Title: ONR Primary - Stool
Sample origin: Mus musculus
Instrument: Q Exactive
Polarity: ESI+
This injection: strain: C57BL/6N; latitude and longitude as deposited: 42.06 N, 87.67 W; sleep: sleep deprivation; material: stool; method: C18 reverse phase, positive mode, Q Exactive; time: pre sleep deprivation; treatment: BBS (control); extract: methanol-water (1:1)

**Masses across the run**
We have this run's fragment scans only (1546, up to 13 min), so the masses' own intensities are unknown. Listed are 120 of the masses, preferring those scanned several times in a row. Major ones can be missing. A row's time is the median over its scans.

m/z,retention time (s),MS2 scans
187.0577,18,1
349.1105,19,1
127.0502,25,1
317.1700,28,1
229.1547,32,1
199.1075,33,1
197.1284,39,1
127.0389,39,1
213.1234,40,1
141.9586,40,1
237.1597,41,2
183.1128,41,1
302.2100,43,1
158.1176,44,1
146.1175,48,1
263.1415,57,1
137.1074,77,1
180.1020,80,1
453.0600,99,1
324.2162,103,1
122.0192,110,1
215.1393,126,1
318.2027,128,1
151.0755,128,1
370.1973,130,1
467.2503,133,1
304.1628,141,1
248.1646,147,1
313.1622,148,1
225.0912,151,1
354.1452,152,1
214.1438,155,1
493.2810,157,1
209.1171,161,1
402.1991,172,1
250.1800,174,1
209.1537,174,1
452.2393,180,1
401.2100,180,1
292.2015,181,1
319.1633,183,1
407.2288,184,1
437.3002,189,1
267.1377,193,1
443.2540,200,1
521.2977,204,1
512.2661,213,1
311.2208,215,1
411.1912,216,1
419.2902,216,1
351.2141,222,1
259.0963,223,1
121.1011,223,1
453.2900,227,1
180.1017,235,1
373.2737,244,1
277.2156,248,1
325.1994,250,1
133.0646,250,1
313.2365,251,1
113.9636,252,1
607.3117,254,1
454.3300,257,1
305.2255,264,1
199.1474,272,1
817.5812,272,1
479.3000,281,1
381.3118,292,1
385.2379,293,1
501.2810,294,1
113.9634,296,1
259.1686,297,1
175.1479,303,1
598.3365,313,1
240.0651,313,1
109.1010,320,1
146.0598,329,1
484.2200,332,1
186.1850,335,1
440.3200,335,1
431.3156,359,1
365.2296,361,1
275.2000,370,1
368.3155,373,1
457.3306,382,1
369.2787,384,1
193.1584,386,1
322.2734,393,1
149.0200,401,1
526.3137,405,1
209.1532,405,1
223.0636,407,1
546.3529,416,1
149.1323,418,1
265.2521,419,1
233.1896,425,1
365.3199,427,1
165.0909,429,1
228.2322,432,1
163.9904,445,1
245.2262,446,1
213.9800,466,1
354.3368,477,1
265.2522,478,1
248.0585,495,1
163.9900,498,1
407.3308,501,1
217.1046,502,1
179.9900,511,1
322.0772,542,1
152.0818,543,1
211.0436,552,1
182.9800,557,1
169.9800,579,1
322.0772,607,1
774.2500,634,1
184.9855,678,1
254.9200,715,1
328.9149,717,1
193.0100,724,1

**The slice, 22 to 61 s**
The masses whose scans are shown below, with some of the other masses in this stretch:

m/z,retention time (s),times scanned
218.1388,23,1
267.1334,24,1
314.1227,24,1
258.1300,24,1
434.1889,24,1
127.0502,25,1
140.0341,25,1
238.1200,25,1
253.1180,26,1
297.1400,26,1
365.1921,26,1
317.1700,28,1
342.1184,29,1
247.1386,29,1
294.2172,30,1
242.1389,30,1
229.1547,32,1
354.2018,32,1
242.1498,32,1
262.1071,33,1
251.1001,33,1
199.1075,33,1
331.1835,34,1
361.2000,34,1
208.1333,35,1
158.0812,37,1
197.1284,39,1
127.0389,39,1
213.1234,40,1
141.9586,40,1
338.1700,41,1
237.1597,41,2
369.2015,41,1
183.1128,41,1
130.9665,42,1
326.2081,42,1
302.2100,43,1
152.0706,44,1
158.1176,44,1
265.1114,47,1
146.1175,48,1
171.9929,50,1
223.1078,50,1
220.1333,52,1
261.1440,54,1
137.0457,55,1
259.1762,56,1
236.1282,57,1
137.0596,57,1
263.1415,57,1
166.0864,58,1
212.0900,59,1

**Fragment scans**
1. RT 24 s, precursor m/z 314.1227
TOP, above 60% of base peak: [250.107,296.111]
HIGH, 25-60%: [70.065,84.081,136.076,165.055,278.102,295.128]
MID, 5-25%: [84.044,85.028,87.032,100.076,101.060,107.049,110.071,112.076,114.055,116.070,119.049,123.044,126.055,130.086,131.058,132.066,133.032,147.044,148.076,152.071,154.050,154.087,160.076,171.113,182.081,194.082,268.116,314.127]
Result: Tentative composition C14H20NO7+.
Peak formulas, by exact mass: 314.127 = precursor | 278.102 = C14H16NO5+ loss of 2 H2O | 250.107 = C13H16NO4+ loss of CH2O2 + H2O | 194.082 = C10H12NO3+ | 182.081 = C9H12NO3+ | 165.055 = C9H9O3+ | 160.076 = C10H10NO+ | 154.087 = C8H12NO2+ | 154.050 = C7H8NO3+ | 152.071 = C8H10NO2+ | 148.076 = C9H10NO+ | 147.044 = C9H7O2+ | 136.076 = C8H10NO+ | 132.066 = C5H10NO3+ | 130.086 = C6H12NO2+ | 126.055 = C6H8NO2+ | 123.044 = C7H7O2+ | 119.049 = C8H7O+ | 116.070 = C5H10NO2+ | 114.055 = C5H8NO2+ | 112.076 = C6H10NO+ | 107.049 = C7H7O+ | 101.060 = C5H9O2+ | 100.076 = C5H10NO+ | 85.028 = C4H5O2+ | 84.081 = C5H10N+ | 84.044 = C4H6NO+ | 70.065 = C4H8N+

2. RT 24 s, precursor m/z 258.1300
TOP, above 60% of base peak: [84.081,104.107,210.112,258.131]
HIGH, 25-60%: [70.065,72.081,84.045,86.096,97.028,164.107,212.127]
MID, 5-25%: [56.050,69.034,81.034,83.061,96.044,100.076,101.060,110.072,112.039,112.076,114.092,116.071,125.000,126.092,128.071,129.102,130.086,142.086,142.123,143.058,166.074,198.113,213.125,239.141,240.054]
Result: Tentative composition C10H21NNaO5+. This ion alone may not settle the call.
Peak formulas, by exact mass: 258.131 = precursor | 164.107 = C10H14NO+ | 142.123 = C8H16NO+ | 142.086 = C7H12NO2+ | 130.086 = C6H12NO2+ | 128.071 = C6H10NO2+ | 126.092 = C7H12NO+ | 116.071 = C5H10NO2+ | 114.092 = C6H12NO+ | 112.076 = C6H10NO+ | 112.039 = C5H6NO2+ | 104.107 = C5H14NO+ | 101.060 = C5H9O2+ | 100.076 = C5H10NO+ | 97.028 = C5H5O2+ | 96.044 = C5H6NO+ | 86.096 = C5H12N+ | 84.081 = C5H10N+ | 84.045 = C4H6NO+ | 81.034 = C5H5O+ | 72.081 = C4H10N+ | 70.065 = C4H8N+ | 69.034 = C4H5O+ | 56.050 = C3H6N+

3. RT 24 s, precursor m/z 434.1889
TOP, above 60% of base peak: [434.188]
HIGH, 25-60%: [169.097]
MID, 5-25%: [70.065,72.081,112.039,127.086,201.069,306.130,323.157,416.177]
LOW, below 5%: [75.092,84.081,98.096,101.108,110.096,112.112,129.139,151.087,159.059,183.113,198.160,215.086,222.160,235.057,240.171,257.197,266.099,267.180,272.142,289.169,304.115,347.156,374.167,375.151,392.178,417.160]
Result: Likely formula C17H31N5O4S2 ([M+H]+, ion C17H32N5O4S2+). Likely class: Carboxylic acids and derivatives.
Peak formulas, by exact mass: 434.188 = precursor | 416.177 = C17H30N5O3S2+ loss of H2O | 392.178 = C15H30N5O3S2+ loss of C2H2O | 375.151 = C15H27N4O3S2+ loss of C2H5NO | 374.167 = C15H28N5O2S2+ loss of C2H4O2 | 347.156 = C14H27N4O2S2+ loss of C3H5NO2 | 323.157 = C12H27N4O2S2+ | 306.130 = C12H24N3O2S2+ | 304.115 = C12H22N3O2S2+ | 289.169 = C12H25N4O2S+ | 272.142 = C12H22N3O2S+ | 267.180 = C13H23N4O2+ | 266.099 = C9H20N3O2S2+ | 257.197 = C12H25N4O2+ | 240.171 = C12H22N3O2+ | 222.160 = C12H20N3O+ | 198.160 = C10H20N3O+ | 183.113 = C9H15N2O2+ | 169.097 = C8H13N2O2+ | 159.059 = C6H11N2OS+ | 151.087 = C8H11N2O+ | 129.139 = C7H17N2+ | 127.086 = C6H11N2O+ | 112.112 = C7H14N+ | 112.039 = C5H6NO2+ | 110.096 = C7H12N+ | 101.108 = C5H13N2+ | 98.096 = C6H12N+ | 84.081 = C5H10N+ | 75.092 = C3H11N2+ | 72.081 = C4H10N+ | 70.065 = C4H8N+

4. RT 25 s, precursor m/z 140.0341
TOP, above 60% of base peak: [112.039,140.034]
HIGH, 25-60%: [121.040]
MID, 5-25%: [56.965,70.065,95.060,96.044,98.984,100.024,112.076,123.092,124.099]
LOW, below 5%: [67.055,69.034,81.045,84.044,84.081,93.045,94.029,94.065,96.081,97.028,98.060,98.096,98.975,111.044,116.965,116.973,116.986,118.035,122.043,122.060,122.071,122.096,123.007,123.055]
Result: Likely formula C6H5NO3 ([M+H]+, ion C6H6NO3+).

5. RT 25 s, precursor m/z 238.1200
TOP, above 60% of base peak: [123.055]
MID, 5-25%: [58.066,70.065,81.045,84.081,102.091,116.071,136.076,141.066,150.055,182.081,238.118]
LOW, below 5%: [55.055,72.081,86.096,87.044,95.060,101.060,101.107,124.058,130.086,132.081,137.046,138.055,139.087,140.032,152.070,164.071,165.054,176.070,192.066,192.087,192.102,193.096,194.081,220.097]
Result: Small ions: 141.066 C6H9N2O2+, 136.076 C8H10NO+, 123.055 C6H7N2O+, 116.071 C5H10NO2+, 102.091 C5H12NO+, 84.081 C5H10N+, 81.045 C4H5N2+, 70.065 C4H8N+, 58.066 C3H8N+.

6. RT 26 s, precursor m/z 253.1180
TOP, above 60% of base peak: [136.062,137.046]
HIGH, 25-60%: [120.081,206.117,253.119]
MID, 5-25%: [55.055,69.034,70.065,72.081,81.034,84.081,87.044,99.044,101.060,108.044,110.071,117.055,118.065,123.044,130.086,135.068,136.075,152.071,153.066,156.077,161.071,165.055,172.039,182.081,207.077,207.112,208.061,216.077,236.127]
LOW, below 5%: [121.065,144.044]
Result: Likely formula C12H16N2O4 ([M+H]+, ion C12H17N2O4+).

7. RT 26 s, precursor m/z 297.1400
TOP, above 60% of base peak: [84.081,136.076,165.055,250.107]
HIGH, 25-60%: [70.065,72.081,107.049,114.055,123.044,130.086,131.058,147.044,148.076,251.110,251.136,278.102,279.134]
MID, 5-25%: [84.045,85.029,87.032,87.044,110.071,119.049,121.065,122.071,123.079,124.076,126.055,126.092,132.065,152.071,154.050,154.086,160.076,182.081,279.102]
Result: Mass differences fit CH2O2 to 251.136. Small ions: 154.086 C8H12NO2+, 132.065 C5H10NO3+, 130.086 C6H12NO2+, 126.092 C7H12NO+, 124.076 C7H10NO+, 87.044 C4H7O2+, 85.029 C4H5O2+, 84.081 C5H10N+, 84.045 C4H6NO+, 72.081 C4H10N+, 70.065 C4H8N+. Often a marker: 84.081 (lysine or pipecolate immonium), 70.065 (proline immonium); isomers are possible.

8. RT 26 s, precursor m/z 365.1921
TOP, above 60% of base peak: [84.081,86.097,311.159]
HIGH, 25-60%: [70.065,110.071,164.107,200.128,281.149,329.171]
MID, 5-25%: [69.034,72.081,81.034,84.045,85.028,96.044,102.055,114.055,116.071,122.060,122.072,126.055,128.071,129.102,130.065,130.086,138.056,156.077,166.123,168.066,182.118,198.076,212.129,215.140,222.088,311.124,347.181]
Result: Tentative composition C15H29N2O8+.
Peak formulas, by exact mass: 347.181 = C15H27N2O7+ loss of H2O | 329.171 = C15H25N2O6+ loss of 2 H2O | 311.159 = C15H23N2O5+ loss of 3 H2O | 281.149 = C14H21N2O4+ | 200.128 = C10H18NO3+ | 198.076 = C9H12NO4+ | 182.118 = C10H16NO2+ | 168.066 = C8H10NO3+ | 166.123 = C10H16NO+ | 164.107 = C10H14NO+ | 138.056 = C7H8NO2+ | 130.086 = C6H12NO2+ | 130.065 = C9H8N+ | 129.102 = C6H13N2O+ | 128.071 = C6H10NO2+ | 126.055 = C6H8NO2+ | 122.060 = C7H8NO+ | 116.071 = C5H10NO2+ | 114.055 = C5H8NO2+ | 102.055 = C4H8NO2+ | 96.044 = C5H6NO+ | 86.097 = C5H12N+ | 85.028 = C4H5O2+ | 84.081 = C5H10N+ | 84.045 = C4H6NO+ | 81.034 = C5H5O+ | 72.081 = C4H10N+ | 70.065 = C4H8N+ | 69.034 = C4H5O+

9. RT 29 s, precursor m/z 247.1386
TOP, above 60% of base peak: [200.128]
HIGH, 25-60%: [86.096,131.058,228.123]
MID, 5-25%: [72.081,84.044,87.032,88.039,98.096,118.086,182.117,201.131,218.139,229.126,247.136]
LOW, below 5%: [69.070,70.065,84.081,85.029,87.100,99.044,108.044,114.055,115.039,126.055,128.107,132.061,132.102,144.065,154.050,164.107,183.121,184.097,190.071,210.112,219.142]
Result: Tentative composition C9H19N4O4+. This spectrum alone may not be enough to confirm it.

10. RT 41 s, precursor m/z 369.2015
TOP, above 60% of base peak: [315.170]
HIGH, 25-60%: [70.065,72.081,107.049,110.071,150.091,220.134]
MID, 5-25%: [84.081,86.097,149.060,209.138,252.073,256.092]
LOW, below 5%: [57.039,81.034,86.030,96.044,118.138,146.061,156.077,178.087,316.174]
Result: Mass differences fit 3 H2O to 315.170. Small ions: 150.091 C9H12NO+, 110.071 C5H8N3+, 86.097 C5H12N+, 84.081 C5H10N+, 72.081 C4H10N+, 70.065 C4H8N+. Often a marker: 110.071 (histidine immonium), 84.081 (lysine or pipecolate immonium), 70.065 (proline immonium); isomers are possible. Formula candidates: C18H29N2O6+, score 0.46.

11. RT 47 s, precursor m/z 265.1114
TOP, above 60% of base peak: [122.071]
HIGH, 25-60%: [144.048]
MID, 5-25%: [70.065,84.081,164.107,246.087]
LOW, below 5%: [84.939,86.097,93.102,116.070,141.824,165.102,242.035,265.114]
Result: Ion formula C12H17N4OS+; adduct and structure open. Likely class: Diazines.
Peak formulas, by exact mass: 265.114 = precursor | 164.107 = C10H14NO+ | 144.048 = C6H10NOS+ | 122.071 = C6H8N3+ | 86.097 = C5H12N+ | 84.081 = C5H10N+ | 70.065 = C4H8N+

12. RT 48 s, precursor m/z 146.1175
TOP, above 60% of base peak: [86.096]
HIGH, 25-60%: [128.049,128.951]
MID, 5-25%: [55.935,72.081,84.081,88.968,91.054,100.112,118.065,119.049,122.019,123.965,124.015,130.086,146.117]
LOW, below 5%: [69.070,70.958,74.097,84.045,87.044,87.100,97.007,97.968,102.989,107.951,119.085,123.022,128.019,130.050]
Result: Ion formula C7H16NO2+; adduct and structure open. Likely class: Carboxylic acids and derivatives.
Peak formulas, by exact mass: 146.117 = precursor | 130.086 = C6H12NO2+ loss of CH4 | 100.112 = C6H14N+ loss of CH2O2 | 86.096 = C5H12N+ loss of C2H4O2 | 84.081 = C5H10N+ loss of C2H6O2 | 72.081 = C4H10N+ loss of C3H6O2

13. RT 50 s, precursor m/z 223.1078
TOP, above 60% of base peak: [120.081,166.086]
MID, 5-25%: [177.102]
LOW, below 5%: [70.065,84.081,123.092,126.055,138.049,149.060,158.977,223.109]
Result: [M+H]+ of C11H14N2O3: Glycyl-phenylalanine, NCC(=O)NC(Cc1ccccc1)C(=O)O, or an isomer much like it. Likely class: Carboxylic acids and derivatives.
Peak formulas, by exact mass: 223.109 = precursor | 177.102 = C10H13N2O+ loss of CH2O2 | 166.086 = C9H12NO2+ loss of C2H3NO | 120.081 = C8H10N+ | 84.081 = C5H10N+

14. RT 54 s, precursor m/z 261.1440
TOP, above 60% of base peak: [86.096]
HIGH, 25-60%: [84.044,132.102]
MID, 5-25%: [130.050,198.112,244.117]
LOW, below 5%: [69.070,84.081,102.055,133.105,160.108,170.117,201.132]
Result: [M+H]+, C11H20N2O5, CC(C)CC(NC(=O)CCC(N)C(=O)O)C(=O)O, gamma-Glutamylleucine [level 2] A positional isomer or stereoisomer could give the same spectrum. Compound class: Carboxylic acids and derivatives.
Peak formulas, by exact mass: 244.117 = C11H18NO5+ loss of NH3 | 198.112 = C10H16NO3+ loss of CH5NO2 | 170.117 = C9H16NO2+ loss of C2H5NO3 | 132.102 = C6H14NO2+ | 130.050 = C5H8NO3+ | 102.055 = C4H8NO2+ | 86.096 = C5H12N+ | 84.044 = C4H6NO+

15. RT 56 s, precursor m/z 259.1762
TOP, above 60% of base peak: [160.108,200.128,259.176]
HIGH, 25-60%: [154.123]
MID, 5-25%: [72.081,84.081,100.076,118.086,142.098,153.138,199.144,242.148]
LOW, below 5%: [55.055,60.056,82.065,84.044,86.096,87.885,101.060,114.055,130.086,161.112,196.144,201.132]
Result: Likely formula C11H22N4O3 ([M+H]+, ion C11H23N4O3+). Likely class: Carboxylic acids and derivatives.
Peak formulas, by exact mass: 259.176 = precursor | 200.128 = C10H18NO3+ loss of CH5N3 | 199.144 = C10H19N2O2+ loss of CH4N2O | 160.108 = C6H14N3O2+ loss of C5H9NO | 154.123 = C9H16NO+ | 153.138 = C9H17N2+ | 142.098 = C6H12N3O+ | 118.086 = C5H12NO2+ | 100.076 = C5H10NO+ | 84.081 = C5H10N+ | 72.081 = C4H10N+
Candidates for C11H22N4O3 [M+H]+, with the chance of each: CC(C)C(NC(=O)CCCCNC(=N)N)C(=O)O (in silico) 0.19 | other 0.81

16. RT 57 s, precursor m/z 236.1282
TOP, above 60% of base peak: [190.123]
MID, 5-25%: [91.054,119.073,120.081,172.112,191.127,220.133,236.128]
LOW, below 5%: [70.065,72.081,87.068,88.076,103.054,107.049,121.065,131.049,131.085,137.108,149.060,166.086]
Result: Likely formula C13H17NO3 ([M+H]+, ion C13H18NO3+). Likely class: Carboxylic acids and derivatives.
Peak formulas, by exact mass: 236.128 = precursor | 190.123 = C12H16NO+ loss of CH2O2 | 172.112 = C12H14N+ loss of CH2O2 + H2O | 149.060 = C9H9O2+ loss of C4H9NO | 120.081 = C8H10N+ | 119.073 = C8H9N+• | 91.054 = C7H7+ | 72.081 = C4H10N+
Candidates for C13H17NO3 [M+H]+, with the chance of each: CC(=O)C(C)NC(Cc1ccccc1)C(=O)O (in silico) 0.19 | other 0.81

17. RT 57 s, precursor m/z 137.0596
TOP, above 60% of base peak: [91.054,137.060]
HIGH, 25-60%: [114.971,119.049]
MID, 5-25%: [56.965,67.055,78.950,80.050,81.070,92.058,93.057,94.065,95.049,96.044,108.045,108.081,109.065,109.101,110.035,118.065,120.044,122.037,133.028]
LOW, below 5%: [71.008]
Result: Ion formula C8H9O2+; adduct and structure open.
Peak formulas, by exact mass: 137.060 = precursor | 119.049 = C8H7O+ loss of H2O | 109.065 = C7H9O+ loss of CO | 95.049 = C6H7O+ loss of C2H2O | 91.054 = C7H7+ loss of CH2O2 | 81.070 = C6H9+ loss of C2O2 | 67.055 = C5H7+ loss of C3H2O2

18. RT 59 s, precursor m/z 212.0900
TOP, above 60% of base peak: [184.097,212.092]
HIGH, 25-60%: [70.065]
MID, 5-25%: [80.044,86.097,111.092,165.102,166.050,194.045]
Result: Ion formula C10H14NO4+; adduct and structure open.
Peak formulas, by exact mass: 212.092 = precursor | 184.097 = C9H14NO3+ loss of CO | 166.050 = C8H8NO3+ loss of C2H6O | 70.065 = C4H8N+

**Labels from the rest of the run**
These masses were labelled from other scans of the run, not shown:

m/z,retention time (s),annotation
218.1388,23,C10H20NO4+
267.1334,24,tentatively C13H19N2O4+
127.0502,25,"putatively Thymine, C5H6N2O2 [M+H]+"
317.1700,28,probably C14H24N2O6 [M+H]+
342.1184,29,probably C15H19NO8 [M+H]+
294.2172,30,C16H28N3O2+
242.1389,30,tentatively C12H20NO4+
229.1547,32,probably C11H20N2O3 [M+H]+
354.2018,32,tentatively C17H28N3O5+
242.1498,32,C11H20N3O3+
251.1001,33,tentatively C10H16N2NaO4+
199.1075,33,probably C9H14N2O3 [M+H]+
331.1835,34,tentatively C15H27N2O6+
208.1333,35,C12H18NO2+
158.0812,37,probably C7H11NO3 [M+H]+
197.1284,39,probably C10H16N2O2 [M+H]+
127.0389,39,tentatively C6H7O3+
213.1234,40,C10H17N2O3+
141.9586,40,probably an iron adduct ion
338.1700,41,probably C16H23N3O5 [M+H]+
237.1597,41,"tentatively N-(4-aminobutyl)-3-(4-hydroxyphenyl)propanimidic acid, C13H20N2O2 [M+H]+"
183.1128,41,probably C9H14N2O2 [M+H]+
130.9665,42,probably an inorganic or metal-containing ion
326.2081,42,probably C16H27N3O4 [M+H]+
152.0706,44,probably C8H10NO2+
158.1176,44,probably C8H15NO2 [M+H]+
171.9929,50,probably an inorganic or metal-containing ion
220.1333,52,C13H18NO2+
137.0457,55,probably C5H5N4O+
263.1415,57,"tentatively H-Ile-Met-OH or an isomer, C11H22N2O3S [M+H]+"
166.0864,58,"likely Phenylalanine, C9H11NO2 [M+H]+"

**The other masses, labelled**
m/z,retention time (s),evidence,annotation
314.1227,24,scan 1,tentatively C14H20NO7+
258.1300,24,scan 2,tentatively C10H21NNaO5+
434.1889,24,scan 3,probably C17H31N5O4S2 [M+H]+
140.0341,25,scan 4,probably C6H5NO3 [M+H]+
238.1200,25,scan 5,unlabelled
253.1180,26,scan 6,probably C12H16N2O4 [M+H]+
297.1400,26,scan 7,unlabelled
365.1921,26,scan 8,tentatively C15H29N2O8+
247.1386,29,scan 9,tentatively C9H19N4O4+
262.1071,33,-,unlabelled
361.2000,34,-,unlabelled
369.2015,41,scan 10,unlabelled
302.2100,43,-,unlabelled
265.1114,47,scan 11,C12H17N4OS+
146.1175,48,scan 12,C7H16NO2+
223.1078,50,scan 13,"Glycyl-phenylalanine or an isomer, C11H14N2O3 [M+H]+"
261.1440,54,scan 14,"putatively gamma-Glutamylleucine or an isomer, C11H20N2O5 [M+H]+"
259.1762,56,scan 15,probably C11H22N4O3 [M+H]+
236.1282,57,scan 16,probably C13H17NO3 [M+H]+
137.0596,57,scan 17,C8H9O2+
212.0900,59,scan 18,C10H14NO4+